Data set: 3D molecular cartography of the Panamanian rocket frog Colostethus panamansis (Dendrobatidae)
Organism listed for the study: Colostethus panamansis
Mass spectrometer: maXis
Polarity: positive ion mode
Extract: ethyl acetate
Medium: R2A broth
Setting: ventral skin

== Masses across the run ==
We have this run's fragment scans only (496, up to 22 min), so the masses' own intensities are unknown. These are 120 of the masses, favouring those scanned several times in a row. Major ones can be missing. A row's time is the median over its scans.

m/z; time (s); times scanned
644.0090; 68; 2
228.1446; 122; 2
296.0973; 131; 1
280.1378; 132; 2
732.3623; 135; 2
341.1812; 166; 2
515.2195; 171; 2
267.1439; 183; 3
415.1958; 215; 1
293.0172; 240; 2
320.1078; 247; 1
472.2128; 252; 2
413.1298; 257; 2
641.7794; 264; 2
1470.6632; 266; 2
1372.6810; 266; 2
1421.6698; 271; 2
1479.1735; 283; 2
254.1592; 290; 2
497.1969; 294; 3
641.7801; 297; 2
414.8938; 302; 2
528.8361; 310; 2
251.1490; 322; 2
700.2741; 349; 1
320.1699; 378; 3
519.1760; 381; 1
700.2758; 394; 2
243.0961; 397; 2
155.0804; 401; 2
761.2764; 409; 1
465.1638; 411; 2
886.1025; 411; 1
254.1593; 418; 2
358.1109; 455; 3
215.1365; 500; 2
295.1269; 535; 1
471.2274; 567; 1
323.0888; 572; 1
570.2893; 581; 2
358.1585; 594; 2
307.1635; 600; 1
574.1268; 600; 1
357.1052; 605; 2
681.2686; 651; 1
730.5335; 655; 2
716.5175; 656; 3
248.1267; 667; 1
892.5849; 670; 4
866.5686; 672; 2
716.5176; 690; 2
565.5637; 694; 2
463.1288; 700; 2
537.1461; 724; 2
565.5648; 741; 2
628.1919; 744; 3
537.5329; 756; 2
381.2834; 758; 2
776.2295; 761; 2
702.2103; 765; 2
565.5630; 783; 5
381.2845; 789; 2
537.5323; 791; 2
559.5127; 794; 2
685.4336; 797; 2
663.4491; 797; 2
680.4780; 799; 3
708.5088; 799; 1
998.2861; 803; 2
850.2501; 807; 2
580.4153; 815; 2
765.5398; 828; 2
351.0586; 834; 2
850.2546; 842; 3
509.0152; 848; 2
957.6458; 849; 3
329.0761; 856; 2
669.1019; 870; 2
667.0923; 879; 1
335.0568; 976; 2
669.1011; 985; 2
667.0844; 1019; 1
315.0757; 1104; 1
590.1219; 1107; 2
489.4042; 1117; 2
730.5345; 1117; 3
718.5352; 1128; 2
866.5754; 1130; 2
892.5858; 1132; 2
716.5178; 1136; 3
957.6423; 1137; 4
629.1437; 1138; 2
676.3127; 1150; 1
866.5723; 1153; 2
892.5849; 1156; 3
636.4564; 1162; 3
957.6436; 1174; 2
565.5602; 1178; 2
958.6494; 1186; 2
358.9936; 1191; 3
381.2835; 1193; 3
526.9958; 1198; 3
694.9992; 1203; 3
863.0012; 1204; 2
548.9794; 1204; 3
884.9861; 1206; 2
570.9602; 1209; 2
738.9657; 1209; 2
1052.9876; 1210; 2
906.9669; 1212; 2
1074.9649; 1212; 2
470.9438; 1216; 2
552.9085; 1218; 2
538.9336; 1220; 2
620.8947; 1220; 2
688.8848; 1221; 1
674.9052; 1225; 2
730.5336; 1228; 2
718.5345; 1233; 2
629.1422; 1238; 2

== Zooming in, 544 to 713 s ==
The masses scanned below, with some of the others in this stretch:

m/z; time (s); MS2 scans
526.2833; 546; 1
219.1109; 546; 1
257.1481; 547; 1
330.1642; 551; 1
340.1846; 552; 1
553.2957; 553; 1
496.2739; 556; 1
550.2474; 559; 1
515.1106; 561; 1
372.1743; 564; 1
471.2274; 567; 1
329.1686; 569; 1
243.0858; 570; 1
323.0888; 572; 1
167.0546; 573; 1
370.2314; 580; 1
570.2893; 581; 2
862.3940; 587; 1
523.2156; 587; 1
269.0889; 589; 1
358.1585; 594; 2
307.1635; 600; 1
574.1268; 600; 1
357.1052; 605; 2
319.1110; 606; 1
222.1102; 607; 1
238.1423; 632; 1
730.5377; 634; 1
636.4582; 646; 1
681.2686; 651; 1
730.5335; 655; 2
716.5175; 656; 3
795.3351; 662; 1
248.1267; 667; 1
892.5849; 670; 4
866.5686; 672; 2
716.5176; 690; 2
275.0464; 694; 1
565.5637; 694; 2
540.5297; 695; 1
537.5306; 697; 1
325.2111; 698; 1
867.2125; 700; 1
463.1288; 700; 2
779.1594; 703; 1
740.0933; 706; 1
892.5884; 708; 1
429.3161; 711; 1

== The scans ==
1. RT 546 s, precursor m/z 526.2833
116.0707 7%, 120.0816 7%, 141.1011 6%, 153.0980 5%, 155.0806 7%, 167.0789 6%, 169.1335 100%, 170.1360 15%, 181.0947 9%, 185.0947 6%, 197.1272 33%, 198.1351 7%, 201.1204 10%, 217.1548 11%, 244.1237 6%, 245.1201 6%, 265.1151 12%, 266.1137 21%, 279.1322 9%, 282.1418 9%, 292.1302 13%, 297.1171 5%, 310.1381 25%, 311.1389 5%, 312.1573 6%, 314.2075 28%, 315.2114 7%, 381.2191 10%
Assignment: Likely formula C24H39N5O8 ([M+H]+, ion C24H40N5O8+).
Ranked candidates for C24H39N5O8 [M+H]+: CC(C)C(NC(=O)C(NC(=O)C1CCCN1C(=O)C(NC(=O)C1CCC(=O)N1)C(C)O)C(C)C)C(=O)O (in silico) (15%) | not listed (85%)
Fragment ions: m/z 314.2075 C15H28N3O4+ | m/z 312.1573 C14H22N3O5+ | m/z 292.1302 C14H18N3O4+ | m/z 266.1137 C12H16N3O4+ | m/z 265.1151 C8H17N4O6+ | m/z 244.1237 C5H18N5O6+ | m/z 217.1548 C10H21N2O3+ | m/z 198.1351 C8H16N5O+ | m/z 169.1335 C9H17N2O+ | m/z 155.0806 C7H11N2O2+ | m/z 141.1011 C7H13N2O+ | m/z 120.0816 C8H10N+ | m/z 116.0707 C5H10NO2+

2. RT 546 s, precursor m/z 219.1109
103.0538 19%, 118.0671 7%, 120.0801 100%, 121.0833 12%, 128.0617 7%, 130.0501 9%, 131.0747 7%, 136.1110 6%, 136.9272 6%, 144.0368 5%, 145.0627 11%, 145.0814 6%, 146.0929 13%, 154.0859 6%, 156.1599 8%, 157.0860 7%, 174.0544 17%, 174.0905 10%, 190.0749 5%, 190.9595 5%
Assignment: Likely formula C12H14N2O2 ([M+H]+, ion C12H15N2O2+). This scan alone may not settle the call.
Ranked candidates for C12H14N2O2 [M+H]+: Cyclo(L-Phe-Ala), CC1NC(=O)C(Cc2ccccc2)NC1=O (21%) | not listed (79%)
Fragment ions: m/z 174.0905 C11H12NO+ (loss of CH3NO) | m/z 174.0544 C10H8NO2+ (loss of C2H7N) | m/z 154.0859 C8H12NO2+ (loss of C4H3N) | m/z 136.1110 C9H14N+ (loss of C3HNO2) | m/z 120.0801 C8H10N+ (loss of C4H5NO2) | m/z 103.0538 C8H7+

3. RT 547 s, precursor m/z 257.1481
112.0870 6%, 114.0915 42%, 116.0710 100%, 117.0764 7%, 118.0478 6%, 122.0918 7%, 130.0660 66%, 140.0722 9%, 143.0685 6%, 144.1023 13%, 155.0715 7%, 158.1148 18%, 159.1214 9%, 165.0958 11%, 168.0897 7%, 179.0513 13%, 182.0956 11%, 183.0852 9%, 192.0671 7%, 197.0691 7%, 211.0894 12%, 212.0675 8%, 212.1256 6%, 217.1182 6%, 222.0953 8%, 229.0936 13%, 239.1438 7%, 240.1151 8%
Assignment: Low-mass fragments fit 116.0710 C5H10NO2+. No confident formula. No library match.

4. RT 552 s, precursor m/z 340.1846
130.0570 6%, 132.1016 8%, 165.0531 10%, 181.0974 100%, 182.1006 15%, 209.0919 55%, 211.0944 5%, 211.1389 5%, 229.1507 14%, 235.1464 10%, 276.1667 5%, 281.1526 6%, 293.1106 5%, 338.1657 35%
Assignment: Likely formula C16H25N3O5 ([M+H]+, ion C16H26N3O5+). This scan alone may not settle the call.
Fragment ions: m/z 281.1526 C14H21N2O4+ (loss of C2H5NO) | m/z 235.1464 C13H19N2O2+ | m/z 209.0919 C10H13N2O3+ | m/z 181.0974 C9H13N2O2+ | m/z 132.1016 C6H14NO2+

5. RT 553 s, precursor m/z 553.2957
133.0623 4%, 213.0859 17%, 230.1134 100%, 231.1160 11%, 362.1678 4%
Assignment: Likely formula C25H40N6O8 ([M+H]+, ion C25H41N6O8+).
Ranked candidates for C25H40N6O8 [M+H]+: CCC(C)C(NC(=O)C1CCC(=O)N1)C(=O)NC(C(=O)N1CCCC1C(=O)NC(CC(N)=O)C(=O)O)C(C)C (in silico) (10%) | not listed (90%)
Fragment ions: m/z 230.1134 C9H16N3O4+ | m/z 133.0623 C4H9N2O3+

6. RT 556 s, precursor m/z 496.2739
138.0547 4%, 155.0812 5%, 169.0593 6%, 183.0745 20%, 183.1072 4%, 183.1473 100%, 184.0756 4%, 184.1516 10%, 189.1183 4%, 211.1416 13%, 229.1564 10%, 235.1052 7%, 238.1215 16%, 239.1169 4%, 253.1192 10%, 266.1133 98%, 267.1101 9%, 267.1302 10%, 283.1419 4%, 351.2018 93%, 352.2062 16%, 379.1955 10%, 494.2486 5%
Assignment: Likely formula C23H37N5O7 ([M+H]+, ion C23H38N5O7+).
Ranked candidates for C23H37N5O7 [M+H]+: CCC(C)C(NC(=O)C1CCCN1C(=O)CNC(=O)C1CCC(=O)N1)C(=O)NC(C(=O)O)C(C)C (in silico) (15%) | CC(C)CC(NC(=O)C1CCCN1C(=O)CNC(=O)C1CCC(=O)N1)C(=O)NC(C(=O)O)C(C)C (in silico) (4%) | not listed (81%)
Fragment ions: m/z 379.1955 C18H27N4O5+ | m/z 351.2018 C17H27N4O4+ | m/z 283.1419 C12H19N4O4+ | m/z 267.1302 C8H19N4O6+ | m/z 266.1133 C12H16N3O4+ | m/z 253.1192 C12H17N2O4+ | m/z 239.1169 C15H15N2O+ | m/z 238.1215 C16H16NO+ | m/z 211.1416 C6H19N4O4+ | m/z 183.1072 C4H15N4O4+ | m/z 155.0812 C7H11N2O2+ | m/z 138.0547 C7H8NO2+

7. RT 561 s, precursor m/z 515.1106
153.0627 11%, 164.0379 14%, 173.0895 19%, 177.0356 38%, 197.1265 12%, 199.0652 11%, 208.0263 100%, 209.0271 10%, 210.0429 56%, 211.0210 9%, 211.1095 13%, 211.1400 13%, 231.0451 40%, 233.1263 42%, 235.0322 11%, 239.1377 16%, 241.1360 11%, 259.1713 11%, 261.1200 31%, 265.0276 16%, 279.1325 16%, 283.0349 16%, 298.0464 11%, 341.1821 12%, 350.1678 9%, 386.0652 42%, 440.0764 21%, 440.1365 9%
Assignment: Ion C18H27BrF3N4O5+; neutral C18H26BrF3N4O5, RDBE 6; structure open.
Fragment ions: m/z 440.0764 C16H22BrF3N3O3+ (loss of C2H5NO2) | m/z 350.1678 C15H23F3N3O3+

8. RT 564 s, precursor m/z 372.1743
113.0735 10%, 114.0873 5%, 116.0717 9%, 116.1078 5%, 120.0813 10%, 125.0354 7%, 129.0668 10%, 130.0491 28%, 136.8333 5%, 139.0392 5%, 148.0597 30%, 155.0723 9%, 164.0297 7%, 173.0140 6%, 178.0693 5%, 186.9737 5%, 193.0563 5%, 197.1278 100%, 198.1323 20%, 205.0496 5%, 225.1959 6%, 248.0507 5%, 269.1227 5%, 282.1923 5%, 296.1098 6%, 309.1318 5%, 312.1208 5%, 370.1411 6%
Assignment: Low-mass fragments fit 120.0813 C8H10N+, 116.0717 C5H10NO2+. No confident formula. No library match.

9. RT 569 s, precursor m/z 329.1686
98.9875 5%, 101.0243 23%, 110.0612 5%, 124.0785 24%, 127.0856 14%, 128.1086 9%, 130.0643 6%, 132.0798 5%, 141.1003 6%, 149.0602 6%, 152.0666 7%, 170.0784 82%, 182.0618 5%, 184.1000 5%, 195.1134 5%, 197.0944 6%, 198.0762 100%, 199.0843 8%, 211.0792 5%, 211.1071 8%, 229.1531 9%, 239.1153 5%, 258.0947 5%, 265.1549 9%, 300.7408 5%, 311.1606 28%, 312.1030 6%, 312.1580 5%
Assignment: Neutral losses: H2O to 311.1606. Low-mass fragments fit 128.1086 C7H14NO+. Formula candidates: C13H26N2NaO6+ 0.39. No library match.

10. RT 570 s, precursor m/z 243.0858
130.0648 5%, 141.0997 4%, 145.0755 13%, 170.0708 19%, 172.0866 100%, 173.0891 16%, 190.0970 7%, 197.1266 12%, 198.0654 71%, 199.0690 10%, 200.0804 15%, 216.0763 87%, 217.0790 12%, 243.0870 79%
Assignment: [M+H]+ of lumichrome (C12H10N4O2); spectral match. Cc1cc2nc3nc(O)nc(O)c3nc2cc1C.
Fragment ions: m/z 243.0870 C12H11N4O2+ (precursor) | m/z 216.0763 C11H10N3O2+ (loss of HCN) | m/z 200.0804 C11H10N3O+ (loss of HNCO) | m/z 198.0654 C11H8N3O+ (loss of CH3NO) | m/z 172.0866 C10H10N3+ (loss of C2HNO2) | m/z 170.0708 C10H8N3+ (loss of C2H3NO2) | m/z 145.0755 C9H9N2+ (loss of C3H2N2O2) | m/z 130.0648 C9H8N+

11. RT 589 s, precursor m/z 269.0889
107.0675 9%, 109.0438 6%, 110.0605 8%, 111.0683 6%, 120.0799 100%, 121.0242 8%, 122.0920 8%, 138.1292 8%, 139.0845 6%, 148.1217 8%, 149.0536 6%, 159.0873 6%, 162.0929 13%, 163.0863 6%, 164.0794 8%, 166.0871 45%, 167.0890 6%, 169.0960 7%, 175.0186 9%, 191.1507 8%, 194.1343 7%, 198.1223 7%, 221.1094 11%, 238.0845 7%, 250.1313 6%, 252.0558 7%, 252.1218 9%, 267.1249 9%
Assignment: Formula candidates: C10H13N4O5+ 0.19. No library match.

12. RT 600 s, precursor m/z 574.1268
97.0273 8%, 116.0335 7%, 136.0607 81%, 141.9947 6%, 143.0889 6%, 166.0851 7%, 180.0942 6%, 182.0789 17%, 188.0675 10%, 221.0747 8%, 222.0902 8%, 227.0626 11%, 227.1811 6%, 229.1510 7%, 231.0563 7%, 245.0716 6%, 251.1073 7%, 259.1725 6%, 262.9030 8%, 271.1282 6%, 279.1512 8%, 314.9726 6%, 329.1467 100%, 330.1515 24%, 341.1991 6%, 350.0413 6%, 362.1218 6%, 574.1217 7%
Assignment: Low-mass fragments fit 116.0335 C4H6NO3+. No confident formula. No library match.

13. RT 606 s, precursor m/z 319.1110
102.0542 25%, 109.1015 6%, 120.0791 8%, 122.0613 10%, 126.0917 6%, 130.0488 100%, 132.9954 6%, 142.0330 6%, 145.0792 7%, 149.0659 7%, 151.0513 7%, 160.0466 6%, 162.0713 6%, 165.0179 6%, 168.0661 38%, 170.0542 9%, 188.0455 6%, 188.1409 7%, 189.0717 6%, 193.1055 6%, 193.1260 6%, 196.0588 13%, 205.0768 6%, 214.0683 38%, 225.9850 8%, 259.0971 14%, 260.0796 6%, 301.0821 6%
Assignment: Low-mass fragments fit 170.0542 C6H8N3O3+, 102.0542 C4H8NO2+. No confident formula. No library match.

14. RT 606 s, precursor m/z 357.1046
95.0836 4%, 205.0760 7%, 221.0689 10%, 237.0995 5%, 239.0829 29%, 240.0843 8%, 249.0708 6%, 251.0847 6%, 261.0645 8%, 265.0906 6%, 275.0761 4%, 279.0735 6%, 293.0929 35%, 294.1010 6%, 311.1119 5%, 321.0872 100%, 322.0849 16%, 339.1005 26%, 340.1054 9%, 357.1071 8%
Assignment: Formula candidates: C16H16F3N2O4+ 0.08. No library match.

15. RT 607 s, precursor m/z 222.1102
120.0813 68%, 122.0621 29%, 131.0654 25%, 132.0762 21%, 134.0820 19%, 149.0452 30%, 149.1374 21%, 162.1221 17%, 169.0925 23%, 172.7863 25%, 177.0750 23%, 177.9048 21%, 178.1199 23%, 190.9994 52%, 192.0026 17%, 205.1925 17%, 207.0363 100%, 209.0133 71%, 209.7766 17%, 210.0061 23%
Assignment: Neutral losses: CO2 to 178.1199. No confident formula. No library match.

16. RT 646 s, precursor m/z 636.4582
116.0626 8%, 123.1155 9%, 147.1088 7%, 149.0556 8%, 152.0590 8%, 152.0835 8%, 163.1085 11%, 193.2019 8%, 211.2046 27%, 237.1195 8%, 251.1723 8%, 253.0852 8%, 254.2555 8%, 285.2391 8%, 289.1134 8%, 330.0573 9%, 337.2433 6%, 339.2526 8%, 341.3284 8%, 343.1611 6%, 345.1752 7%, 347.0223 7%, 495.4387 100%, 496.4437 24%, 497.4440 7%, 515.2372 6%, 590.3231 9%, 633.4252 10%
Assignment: Level 3: PE 28:0 | C33H66NO8P | [M+H]+.
Fragment ions: m/z 495.4387 C31H59O4+ | m/z 339.2526 C20H35O4+ | m/z 285.2391 C17H33O3+ | m/z 211.2046 C14H27O+ | m/z 123.1155 C9H15+

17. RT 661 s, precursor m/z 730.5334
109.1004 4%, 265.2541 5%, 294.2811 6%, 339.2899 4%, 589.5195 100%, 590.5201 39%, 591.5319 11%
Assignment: The ion is C40H77NO8P+.
Fragment ions: m/z 589.5195 C38H69O4+ | m/z 339.2899 C21H39O3+ | m/z 294.2811 C19H36NO+ | m/z 265.2541 C18H33O+ | m/z 109.1004 C8H13+

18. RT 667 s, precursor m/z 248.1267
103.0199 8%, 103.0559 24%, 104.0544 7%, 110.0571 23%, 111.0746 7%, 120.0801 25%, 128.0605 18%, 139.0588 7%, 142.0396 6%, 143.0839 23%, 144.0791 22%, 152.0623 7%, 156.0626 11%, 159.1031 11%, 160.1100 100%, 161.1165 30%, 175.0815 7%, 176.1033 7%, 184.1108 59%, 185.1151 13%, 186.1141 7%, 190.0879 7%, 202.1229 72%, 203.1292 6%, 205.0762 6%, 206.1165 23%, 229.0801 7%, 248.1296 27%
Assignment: Likely formula C14H17NO3 ([M+H]+, ion C14H18NO3+).
Ranked candidates for C14H17NO3 [M+H]+: 2-(4-oxopent-2-en-2-ylamino)-3-phenylpropanoic acid, CC(=O)C=C(C)NC(Cc1ccccc1)C(=O)O (45%) | not listed (55%)
Fragment ions: m/z 248.1296 C14H18NO3+ (precursor) | m/z 206.1165 C12H16NO2+ (loss of C2H2O) | m/z 202.1229 C13H16NO+ (loss of CH2O2) | m/z 190.0879 C11H12NO2+ (loss of C3H6O) | m/z 184.1108 C13H14N+ (loss of CH2O2 + H2O) | m/z 159.1031 C8H15O3+ (loss of C6H3N) | m/z 144.0791 C10H10N+ | m/z 143.0839 C11H11+ | m/z 120.0801 C8H10N+ | m/z 103.0559 C8H7+

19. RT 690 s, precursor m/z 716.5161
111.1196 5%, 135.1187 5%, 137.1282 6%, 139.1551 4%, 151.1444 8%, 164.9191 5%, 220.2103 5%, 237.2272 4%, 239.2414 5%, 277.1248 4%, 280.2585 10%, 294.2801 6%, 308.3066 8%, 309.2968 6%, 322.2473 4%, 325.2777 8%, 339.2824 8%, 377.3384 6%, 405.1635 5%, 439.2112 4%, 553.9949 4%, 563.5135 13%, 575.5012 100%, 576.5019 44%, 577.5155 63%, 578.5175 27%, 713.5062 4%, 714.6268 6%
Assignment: Probably PE 34:2, C39H74NO8P, as [M+H]+.
Fragment ions: m/z 575.5012 C37H67O4+ | m/z 563.5135 C33H72O4P+ | m/z 405.1635 C18H30O8P+ | m/z 377.3384 C25H45O2+ | m/z 322.2473 C16H37NO3P+ | m/z 294.2801 C19H36NO+ | m/z 277.1248 C19H17O2+ | m/z 135.1187 C10H15+

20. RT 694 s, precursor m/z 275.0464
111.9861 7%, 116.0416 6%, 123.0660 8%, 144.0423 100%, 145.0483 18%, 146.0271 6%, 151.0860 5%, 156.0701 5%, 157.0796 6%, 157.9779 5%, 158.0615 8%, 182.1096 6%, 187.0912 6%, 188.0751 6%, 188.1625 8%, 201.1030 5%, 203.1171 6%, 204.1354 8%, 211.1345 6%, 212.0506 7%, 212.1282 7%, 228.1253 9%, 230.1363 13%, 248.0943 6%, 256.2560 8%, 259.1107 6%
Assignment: Ion formula probably C13H11N2O3S+. This scan alone may not settle the call. Some main peaks are unassigned, so the spectrum may be mixed.

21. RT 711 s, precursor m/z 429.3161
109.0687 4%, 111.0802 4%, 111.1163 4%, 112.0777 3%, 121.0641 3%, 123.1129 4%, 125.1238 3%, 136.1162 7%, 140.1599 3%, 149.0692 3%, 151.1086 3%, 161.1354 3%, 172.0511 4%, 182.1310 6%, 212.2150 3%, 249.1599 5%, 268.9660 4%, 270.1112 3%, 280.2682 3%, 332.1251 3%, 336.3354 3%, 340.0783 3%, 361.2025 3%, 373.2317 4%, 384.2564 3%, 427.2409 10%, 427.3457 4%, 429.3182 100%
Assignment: Neutral losses: C2H7N to 384.2564. Low-mass fragments fit 111.1163 C8H15+. No confident formula. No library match.

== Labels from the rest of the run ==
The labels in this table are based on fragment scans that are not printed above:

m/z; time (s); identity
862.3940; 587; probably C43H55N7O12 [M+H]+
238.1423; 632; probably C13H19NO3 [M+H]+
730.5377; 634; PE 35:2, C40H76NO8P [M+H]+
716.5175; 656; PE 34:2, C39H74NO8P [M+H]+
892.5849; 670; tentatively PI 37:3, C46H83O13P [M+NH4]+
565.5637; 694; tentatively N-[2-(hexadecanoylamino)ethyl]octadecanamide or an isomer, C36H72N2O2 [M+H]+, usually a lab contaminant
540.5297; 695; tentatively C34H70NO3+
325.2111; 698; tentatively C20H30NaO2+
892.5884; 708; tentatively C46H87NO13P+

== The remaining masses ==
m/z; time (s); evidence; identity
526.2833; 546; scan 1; probably C24H39N5O8 [M+H]+
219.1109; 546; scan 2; probably C12H14N2O2 [M+H]+
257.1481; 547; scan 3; unknown
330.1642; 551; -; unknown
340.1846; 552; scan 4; probably C16H25N3O5 [M+H]+
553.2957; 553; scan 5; probably C25H40N6O8 [M+H]+
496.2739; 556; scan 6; probably C23H37N5O7 [M+H]+
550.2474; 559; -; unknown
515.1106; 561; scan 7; C18H27BrF3N4O5+
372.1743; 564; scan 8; unknown
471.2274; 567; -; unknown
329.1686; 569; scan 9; unknown
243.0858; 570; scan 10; putatively lumichrome, C12H10N4O2 [M+H]+
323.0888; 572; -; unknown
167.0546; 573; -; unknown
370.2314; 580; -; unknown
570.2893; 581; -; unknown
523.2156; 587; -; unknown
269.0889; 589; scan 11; unknown
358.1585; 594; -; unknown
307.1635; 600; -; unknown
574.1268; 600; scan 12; unknown
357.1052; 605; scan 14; unknown
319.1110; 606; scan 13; unknown
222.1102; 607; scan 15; unknown
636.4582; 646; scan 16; PE 28:0, C33H66NO8P [M+H]+
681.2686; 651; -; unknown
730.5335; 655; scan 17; C40H77NO8P+
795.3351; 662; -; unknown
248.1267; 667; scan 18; probably C14H17NO3 [M+H]+
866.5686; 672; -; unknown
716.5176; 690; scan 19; likely PE 34:2, C39H74NO8P [M+H]+
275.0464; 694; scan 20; tentatively C13H11N2O3S+ (the spectrum may be mixed)
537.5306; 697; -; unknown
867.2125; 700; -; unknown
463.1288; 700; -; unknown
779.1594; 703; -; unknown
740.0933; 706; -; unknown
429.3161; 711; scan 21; unknown